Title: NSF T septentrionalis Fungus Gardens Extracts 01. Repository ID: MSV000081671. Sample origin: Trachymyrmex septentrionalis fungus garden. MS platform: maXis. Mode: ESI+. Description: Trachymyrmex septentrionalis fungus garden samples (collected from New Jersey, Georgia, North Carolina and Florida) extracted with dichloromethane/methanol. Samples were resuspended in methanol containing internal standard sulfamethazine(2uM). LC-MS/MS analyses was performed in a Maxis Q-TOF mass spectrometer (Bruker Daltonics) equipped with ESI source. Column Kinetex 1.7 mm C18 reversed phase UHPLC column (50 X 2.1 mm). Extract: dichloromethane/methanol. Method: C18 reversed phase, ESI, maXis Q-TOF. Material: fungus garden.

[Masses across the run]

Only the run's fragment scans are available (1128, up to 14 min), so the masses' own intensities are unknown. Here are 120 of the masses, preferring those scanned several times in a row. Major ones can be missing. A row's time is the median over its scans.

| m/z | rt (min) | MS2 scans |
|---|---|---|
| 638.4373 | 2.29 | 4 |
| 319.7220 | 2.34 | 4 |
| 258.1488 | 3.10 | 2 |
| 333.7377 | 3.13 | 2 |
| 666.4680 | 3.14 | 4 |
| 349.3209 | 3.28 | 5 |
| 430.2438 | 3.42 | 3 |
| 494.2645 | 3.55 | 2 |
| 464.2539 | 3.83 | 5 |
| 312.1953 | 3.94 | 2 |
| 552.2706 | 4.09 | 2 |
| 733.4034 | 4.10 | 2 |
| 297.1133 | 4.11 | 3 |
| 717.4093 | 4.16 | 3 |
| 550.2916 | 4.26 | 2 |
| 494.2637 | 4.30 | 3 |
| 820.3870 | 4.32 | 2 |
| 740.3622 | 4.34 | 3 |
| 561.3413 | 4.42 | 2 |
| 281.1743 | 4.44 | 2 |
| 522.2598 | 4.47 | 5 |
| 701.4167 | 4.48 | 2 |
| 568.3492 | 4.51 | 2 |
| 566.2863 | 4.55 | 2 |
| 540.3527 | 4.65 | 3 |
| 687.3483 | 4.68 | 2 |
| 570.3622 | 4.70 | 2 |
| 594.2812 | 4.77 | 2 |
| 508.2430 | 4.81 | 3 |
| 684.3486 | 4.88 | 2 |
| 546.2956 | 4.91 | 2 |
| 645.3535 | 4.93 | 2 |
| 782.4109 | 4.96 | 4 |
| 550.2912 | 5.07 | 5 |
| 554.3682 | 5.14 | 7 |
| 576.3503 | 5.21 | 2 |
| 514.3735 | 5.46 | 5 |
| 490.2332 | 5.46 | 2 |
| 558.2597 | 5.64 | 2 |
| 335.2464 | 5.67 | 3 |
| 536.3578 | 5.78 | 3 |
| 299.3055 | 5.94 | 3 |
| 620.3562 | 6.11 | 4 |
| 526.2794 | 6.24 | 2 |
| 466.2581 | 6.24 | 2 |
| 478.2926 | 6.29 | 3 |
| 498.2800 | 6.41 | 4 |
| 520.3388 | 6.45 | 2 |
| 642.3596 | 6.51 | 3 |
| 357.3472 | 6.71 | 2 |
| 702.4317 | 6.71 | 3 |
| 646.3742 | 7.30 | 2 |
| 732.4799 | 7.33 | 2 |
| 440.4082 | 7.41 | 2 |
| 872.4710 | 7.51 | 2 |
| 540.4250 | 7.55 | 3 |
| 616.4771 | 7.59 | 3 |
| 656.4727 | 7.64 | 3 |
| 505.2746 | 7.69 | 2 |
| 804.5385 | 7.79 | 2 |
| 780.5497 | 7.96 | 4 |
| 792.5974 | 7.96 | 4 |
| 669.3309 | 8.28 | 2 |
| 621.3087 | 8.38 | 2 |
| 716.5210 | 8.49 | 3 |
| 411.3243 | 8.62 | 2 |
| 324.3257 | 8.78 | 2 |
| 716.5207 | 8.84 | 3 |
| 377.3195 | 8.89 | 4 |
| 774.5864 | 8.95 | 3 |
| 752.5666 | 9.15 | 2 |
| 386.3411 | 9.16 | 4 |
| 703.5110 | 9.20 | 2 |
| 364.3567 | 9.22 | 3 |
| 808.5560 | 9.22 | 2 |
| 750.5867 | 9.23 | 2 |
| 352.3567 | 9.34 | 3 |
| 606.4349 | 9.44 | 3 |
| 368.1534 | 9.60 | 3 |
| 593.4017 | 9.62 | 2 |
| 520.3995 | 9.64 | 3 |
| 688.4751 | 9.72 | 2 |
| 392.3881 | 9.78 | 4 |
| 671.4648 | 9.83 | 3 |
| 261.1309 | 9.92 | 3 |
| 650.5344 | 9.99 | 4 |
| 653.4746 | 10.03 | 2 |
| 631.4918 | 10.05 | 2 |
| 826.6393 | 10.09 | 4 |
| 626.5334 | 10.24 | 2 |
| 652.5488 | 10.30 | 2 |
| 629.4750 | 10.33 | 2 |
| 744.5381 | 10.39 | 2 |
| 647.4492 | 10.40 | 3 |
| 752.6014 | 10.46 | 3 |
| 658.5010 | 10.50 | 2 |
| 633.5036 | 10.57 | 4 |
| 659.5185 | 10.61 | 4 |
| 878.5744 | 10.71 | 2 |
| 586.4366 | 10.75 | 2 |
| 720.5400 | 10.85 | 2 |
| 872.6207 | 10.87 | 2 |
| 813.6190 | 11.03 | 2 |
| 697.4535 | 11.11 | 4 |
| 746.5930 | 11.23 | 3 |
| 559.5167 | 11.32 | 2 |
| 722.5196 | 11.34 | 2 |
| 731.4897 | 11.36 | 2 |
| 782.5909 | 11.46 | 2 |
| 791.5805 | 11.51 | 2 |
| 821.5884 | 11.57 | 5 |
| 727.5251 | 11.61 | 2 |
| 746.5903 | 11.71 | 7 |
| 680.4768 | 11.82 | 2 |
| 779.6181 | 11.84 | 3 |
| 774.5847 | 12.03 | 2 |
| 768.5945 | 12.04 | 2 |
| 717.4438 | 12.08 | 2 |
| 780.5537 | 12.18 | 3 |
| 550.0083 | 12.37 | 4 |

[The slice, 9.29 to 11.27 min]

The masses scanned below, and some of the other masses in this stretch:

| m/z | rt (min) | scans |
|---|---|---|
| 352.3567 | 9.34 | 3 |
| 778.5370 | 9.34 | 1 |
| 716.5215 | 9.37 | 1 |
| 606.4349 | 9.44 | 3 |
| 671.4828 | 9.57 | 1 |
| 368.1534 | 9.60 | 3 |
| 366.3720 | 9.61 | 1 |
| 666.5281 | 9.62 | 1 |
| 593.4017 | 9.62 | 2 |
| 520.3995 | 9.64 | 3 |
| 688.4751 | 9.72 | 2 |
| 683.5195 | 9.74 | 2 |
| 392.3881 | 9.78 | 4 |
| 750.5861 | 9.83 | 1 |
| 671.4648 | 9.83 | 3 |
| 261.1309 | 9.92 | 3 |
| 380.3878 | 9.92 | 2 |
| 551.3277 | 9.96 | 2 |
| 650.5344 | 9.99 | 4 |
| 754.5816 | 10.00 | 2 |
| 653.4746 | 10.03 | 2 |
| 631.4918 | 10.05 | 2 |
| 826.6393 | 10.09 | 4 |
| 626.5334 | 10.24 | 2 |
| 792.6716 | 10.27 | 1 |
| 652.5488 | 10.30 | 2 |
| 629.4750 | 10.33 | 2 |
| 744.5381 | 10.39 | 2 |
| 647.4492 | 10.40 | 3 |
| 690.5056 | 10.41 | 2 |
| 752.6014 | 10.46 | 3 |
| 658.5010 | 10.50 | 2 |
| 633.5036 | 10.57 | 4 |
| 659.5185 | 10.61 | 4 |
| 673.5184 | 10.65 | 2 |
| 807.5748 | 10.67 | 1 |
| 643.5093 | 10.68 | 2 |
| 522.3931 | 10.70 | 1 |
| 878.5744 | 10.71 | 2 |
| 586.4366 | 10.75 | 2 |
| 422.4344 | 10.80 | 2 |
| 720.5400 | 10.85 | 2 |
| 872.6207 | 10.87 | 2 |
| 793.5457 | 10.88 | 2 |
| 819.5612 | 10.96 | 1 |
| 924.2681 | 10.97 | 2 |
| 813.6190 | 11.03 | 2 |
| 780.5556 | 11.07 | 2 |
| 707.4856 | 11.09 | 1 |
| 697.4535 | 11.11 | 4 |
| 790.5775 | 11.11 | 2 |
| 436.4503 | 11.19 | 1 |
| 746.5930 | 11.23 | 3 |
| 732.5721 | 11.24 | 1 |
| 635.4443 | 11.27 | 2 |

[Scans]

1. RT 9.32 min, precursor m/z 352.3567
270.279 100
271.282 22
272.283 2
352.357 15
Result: Likely formula C23H45NO ([M+H]+, ion C23H46NO+).
Peak formulas, by exact mass: m/z 352.357 precursor; m/z 270.279 C17H36NO+ loss of C6H10
Structure candidates for C23H45NO [M+H]+, most likely first: N-cyclohexylheptadecanamide, CCCCCCCCCCCCCCCCC(=O)NC1CCCCC1 (0.25); CCCCCCCCCCCCCCCC(=O)N(C)C1CCCCC1 (in silico) (0.04); something else (0.71)

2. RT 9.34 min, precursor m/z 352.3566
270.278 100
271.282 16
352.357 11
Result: Likely formula C23H45NO ([M+H]+, ion C23H46NO+).
Peak formulas, by exact mass: m/z 352.357 precursor; m/z 270.278 C17H36NO+ loss of C6H10
Structure candidates for C23H45NO [M+H]+, most likely first: N-cyclohexylheptadecanamide, CCCCCCCCCCCCCCCCC(=O)NC1CCCCC1 (0.25); CCCCCCCCCCCCCCCC(=O)N(C)C1CCCCC1 (in silico) (0.04); something else (0.71)

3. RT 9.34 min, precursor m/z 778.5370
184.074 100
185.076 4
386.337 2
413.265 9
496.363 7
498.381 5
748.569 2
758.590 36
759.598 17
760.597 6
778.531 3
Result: Lipid: PC 36:6 (C44H76NO8P, [M+H]+).
Peak formulas, by exact mass: m/z 778.531 precursor; m/z 413.265 C19H42O7P+; m/z 184.074 C5H15NO4P+

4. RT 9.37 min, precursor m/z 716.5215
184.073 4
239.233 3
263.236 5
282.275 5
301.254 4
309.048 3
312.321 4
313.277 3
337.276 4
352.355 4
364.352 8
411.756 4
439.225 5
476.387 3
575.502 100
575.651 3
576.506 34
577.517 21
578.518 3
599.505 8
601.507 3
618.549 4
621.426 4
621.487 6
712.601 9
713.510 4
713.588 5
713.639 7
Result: Fragments are those of a phosphatidylethanolamine. Mass fits PE 34:2, C39H74NO8P, as [M+H]+.
Peak formulas, by exact mass: m/z 621.487 C34H70O7P+ loss of C5H5NO; m/z 577.517 C37H69O4+; m/z 575.502 C37H67O4+; m/z 263.236 C18H31O+

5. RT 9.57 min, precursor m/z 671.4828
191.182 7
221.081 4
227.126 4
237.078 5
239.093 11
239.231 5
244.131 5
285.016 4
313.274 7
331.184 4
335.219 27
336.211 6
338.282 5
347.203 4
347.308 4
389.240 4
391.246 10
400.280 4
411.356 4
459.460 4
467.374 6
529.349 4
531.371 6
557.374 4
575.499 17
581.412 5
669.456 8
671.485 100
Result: Best ion formula, uncertain: C39H68NaO7+. Another ion of the same compound would help confirm this.

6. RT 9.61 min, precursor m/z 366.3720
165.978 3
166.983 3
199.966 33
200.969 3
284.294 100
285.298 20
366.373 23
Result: Likely formula C24H47NO ([M+H]+, ion C24H48NO+).
Peak formulas, by exact mass: m/z 366.373 precursor; m/z 284.294 C18H38NO+ loss of C6H10
Structure candidates for C24H47NO [M+H]+, most likely first: N-cyclohexyloctadecanamide, CCCCCCCCCCCCCCCCCC(=O)NC1CCCCC1 (0.47); something else (0.53)

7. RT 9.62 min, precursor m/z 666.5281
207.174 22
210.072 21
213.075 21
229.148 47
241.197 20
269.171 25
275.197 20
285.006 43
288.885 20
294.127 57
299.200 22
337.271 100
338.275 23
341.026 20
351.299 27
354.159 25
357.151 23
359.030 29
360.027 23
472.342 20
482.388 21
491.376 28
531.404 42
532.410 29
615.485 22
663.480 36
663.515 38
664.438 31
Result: Best ion formula, uncertain: C39H72NO7+. A better scan would help confirm this.

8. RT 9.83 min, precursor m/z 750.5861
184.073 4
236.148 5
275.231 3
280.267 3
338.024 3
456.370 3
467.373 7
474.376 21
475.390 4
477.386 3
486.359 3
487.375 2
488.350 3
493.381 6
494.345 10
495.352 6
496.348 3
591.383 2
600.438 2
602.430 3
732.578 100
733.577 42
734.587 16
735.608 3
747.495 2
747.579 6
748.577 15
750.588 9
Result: Best ion formula, uncertain: C44H80NO8+. A better scan would help confirm this.
Peak formulas, by exact mass: m/z 750.588 precursor; m/z 732.578 C44H78NO7+ loss of H2O; m/z 494.345 C28H48NO6+; m/z 467.373 C28H51O5+

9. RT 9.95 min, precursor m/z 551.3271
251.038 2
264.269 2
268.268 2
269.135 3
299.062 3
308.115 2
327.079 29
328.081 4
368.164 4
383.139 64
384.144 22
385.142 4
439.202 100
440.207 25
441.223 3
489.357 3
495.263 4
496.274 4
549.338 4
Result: Likely formula C34H47O4P ([M+H]+, ion C34H48O4P+). Likely class: Organic phosphoric acids and derivatives.
Peak formulas, by exact mass: m/z 495.263 C30H40O4P+ loss of C4H8; m/z 439.202 C26H32O4P+; m/z 383.139 C22H24O4P+; m/z 327.079 C18H16O4P+
Structure candidates for C34H47O4P [M+H]+, most likely first: bis(2,4-ditert-butylphenyl) phenyl phosphate, CC(C)(C)c1ccc(OP(=O)(Oc2ccccc2)Oc2ccc(C(C)(C)C)cc2C(C)(C)C)c(C(C)(C)C)c1 (0.21); CC(C)(C)c1ccc(OP(=O)(Oc2ccc(C(C)(C)C)cc2)Oc2ccc(C(C)(C)C)cc2C(C)(C)C)cc1 (in silico) (0.03); something else (0.76)

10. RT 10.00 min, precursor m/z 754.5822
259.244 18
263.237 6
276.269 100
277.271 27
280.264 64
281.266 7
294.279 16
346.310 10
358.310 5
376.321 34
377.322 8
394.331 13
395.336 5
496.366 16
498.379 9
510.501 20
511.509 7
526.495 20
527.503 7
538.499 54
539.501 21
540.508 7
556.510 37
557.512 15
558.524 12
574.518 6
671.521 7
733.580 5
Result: Likely formula C43H79NO9 ([M+H]+, ion C43H80NO9+).
Peak formulas, by exact mass: m/z 671.521 C42H71O6+; m/z 574.518 C37H68NO3+; m/z 558.524 C37H68NO2+; m/z 556.510 C37H66NO2+; m/z 527.503 C33H67O4+; m/z 511.509 C33H67O3+; m/z 510.501 C36H64N+; m/z 498.379 C28H52NO6+; m/z 394.331 C24H44NO3+; m/z 376.321 C24H42NO2+; m/z 358.310 C24H40NO+; m/z 346.310 C23H40NO+; m/z 294.279 C19H36NO+; m/z 280.264 C18H34NO+; m/z 276.269 C19H34N+; m/z 263.237 C18H31O+

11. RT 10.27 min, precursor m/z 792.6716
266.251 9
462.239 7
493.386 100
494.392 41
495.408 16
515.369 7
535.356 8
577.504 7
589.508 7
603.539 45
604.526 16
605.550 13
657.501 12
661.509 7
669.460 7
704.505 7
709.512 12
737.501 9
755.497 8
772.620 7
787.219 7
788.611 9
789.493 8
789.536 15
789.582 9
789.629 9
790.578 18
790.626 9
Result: Best ion formula, uncertain: C48H90NO7+.

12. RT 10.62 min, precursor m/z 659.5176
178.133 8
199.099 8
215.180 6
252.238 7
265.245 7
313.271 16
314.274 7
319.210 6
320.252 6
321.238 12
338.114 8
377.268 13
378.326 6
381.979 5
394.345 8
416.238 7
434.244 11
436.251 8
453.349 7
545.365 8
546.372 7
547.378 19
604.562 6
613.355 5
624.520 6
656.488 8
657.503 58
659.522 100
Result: Best ion formula, uncertain: C39H72NaO6+. A better scan would help confirm this.

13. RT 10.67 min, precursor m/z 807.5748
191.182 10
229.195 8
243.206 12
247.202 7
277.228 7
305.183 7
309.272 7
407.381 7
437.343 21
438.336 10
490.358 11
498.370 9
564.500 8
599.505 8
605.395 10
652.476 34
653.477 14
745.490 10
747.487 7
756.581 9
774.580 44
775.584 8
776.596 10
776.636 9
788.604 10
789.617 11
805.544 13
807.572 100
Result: Best ion formula, uncertain: C46H81NO8P+. What was isolated is the M+1 isotope of that ion.

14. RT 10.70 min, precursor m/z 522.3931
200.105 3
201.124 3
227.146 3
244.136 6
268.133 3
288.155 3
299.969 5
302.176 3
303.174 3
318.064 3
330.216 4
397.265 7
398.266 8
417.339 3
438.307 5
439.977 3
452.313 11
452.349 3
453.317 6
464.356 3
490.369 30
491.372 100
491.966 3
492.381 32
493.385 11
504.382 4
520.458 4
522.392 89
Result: Formula candidates: C27H57NO6P+, score 0.51. Top candidate: [M+H]+ of C27H56NO6P. Assuming C27H57NO6P+: assigned ions: 504.382 C27H55NO5P+, 492.381 C26H55NO5P+, 452.313 C22H47NO6P+, 398.266 C18H41NO6P+. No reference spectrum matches.

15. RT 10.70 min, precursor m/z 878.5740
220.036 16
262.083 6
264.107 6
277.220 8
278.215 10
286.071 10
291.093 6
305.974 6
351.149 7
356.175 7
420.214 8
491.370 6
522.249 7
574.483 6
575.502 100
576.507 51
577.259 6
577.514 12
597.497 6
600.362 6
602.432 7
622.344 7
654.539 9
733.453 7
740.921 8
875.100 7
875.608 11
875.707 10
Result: Ion formula C45H85NO13P+; adduct and structure open. Likely class: Glycerophospholipids.
Peak formulas, by exact mass: m/z 575.502 C37H67O4+; m/z 574.483 C36H64NO4+; m/z 420.214 C19H35NO7P+; m/z 286.071 C15H12NO5+; m/z 264.107 C10H18NO7+; m/z 262.083 C10H17NO5P+; m/z 220.036 C7H11NO5P+

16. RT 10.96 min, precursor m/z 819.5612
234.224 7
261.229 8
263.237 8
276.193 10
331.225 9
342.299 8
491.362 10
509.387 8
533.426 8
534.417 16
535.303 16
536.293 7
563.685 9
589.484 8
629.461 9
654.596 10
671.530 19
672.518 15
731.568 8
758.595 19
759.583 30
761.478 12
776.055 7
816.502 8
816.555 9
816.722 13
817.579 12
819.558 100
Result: Formula: undetermined. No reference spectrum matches.

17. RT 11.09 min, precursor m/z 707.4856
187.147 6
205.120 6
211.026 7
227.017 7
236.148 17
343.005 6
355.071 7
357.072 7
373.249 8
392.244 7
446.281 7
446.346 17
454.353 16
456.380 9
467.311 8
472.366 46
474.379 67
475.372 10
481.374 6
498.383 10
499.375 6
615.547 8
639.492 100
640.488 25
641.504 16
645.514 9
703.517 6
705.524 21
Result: Best ion formula, uncertain: C39H72KO8+. Another ion of the same compound would help confirm this.

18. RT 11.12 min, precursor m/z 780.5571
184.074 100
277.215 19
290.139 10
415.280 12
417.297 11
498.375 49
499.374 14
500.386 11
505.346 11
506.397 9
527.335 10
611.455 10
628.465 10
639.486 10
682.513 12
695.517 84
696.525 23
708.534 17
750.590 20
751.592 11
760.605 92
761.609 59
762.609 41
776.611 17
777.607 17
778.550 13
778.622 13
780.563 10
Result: Lipid: PC 36:5 (C44H78NO8P, [M+H]+).
Peak formulas, by exact mass: m/z 708.534 C41H75NO6P+ loss of C3H4O2; m/z 682.513 C39H73NO6P+ loss of C5H6O2; m/z 611.455 C38H61NO5+•; m/z 527.335 C28H50NO6P+•; m/z 506.397 C27H57NO5P+; m/z 505.346 C30H50O4P+; m/z 500.386 C28H55NO4P+; m/z 499.374 C25H56O7P+; m/z 415.280 C19H44O7P+; m/z 290.139 C16H20NO4+; m/z 277.215 C18H29O2+; m/z 184.074 C5H15NO4P+

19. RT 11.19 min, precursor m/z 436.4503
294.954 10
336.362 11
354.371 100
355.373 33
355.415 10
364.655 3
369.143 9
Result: Ion formula C29H58NO+; adduct and structure open.
Peak formulas, by exact mass: m/z 354.371 C23H48NO+ loss of C6H10; m/z 336.362 C23H46N+
Structure candidates for C29H57NO [M+H]+, most likely first: N-cyclohexyl-N-methyldocosanamide, CCCCCCCCCCCCCCCCCCCCCC(=O)N(C)C1CCCCC1 (0.10); CCCCCCCCCCCCCCCCCCCCCCC(=O)NC1CCCCC1 (in silico) (0.08); something else (0.82)

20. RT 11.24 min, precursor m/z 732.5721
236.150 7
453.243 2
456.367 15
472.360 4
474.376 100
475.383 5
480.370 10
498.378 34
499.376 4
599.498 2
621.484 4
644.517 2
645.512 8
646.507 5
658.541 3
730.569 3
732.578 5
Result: Best ion formula, uncertain: C42H79NNaO7+. Another ion of the same compound would help confirm this.
Peak formulas, by exact mass: m/z 732.578 precursor; m/z 499.376 C30H52NaO4+; m/z 474.376 C26H52NO6+

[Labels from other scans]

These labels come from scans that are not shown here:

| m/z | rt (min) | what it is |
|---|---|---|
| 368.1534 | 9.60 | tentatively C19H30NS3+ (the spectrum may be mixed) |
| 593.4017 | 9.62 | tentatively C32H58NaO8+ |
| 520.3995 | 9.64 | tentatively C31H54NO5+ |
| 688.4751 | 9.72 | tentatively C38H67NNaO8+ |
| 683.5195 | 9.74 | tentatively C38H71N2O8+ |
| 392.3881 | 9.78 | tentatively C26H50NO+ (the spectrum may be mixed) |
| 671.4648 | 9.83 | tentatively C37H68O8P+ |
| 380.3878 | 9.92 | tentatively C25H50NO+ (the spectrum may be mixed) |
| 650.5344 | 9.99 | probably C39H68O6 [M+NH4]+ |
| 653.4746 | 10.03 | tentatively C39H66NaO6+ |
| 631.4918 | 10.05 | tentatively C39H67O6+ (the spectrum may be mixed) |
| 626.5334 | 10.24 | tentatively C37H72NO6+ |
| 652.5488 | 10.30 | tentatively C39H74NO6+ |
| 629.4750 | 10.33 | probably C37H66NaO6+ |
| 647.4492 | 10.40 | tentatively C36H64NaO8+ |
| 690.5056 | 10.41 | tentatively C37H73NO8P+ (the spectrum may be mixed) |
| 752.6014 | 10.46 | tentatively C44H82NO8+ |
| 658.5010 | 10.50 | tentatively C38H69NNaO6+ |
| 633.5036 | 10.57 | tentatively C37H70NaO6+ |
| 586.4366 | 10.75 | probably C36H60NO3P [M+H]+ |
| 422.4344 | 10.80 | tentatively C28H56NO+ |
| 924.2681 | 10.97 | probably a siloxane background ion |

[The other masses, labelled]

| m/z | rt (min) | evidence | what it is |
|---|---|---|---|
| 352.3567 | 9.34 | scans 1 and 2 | probably C23H45NO [M+H]+ |
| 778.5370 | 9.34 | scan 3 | PC 36:6, C44H76NO8P [M+H]+ |
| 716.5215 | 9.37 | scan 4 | PE 34:2, C39H74NO8P [M+H]+ |
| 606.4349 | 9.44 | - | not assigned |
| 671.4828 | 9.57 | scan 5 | tentatively C39H68NaO7+ |
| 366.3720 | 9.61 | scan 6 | probably C24H47NO [M+H]+ |
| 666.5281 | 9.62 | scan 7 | tentatively C39H72NO7+ |
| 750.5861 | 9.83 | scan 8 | tentatively C44H80NO8+ |
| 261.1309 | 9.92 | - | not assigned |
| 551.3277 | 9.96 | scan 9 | probably C34H47O4P [M+H]+ |
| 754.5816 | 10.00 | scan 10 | probably C43H79NO9 [M+H]+ |
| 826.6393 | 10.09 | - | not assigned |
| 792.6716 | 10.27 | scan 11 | tentatively C48H90NO7+ |
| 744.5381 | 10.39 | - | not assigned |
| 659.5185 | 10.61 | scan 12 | tentatively C39H72NaO6+ |
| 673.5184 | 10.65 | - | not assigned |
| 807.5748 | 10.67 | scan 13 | perhaps an isotope peak of C46H81NO8P+ |
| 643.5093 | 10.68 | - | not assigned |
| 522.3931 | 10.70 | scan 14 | not assigned |
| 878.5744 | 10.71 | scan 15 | C45H85NO13P+ |
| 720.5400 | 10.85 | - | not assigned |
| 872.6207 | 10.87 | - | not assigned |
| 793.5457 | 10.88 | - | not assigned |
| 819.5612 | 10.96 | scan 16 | not assigned |
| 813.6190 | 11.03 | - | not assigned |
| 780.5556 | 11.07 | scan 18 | PC 36:5, C44H78NO8P [M+H]+ |
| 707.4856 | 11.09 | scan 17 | tentatively C39H72KO8+ |
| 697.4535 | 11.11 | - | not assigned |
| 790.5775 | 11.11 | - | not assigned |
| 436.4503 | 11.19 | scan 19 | C29H58NO+ |
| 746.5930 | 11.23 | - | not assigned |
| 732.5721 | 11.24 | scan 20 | tentatively C42H79NNaO7+ |
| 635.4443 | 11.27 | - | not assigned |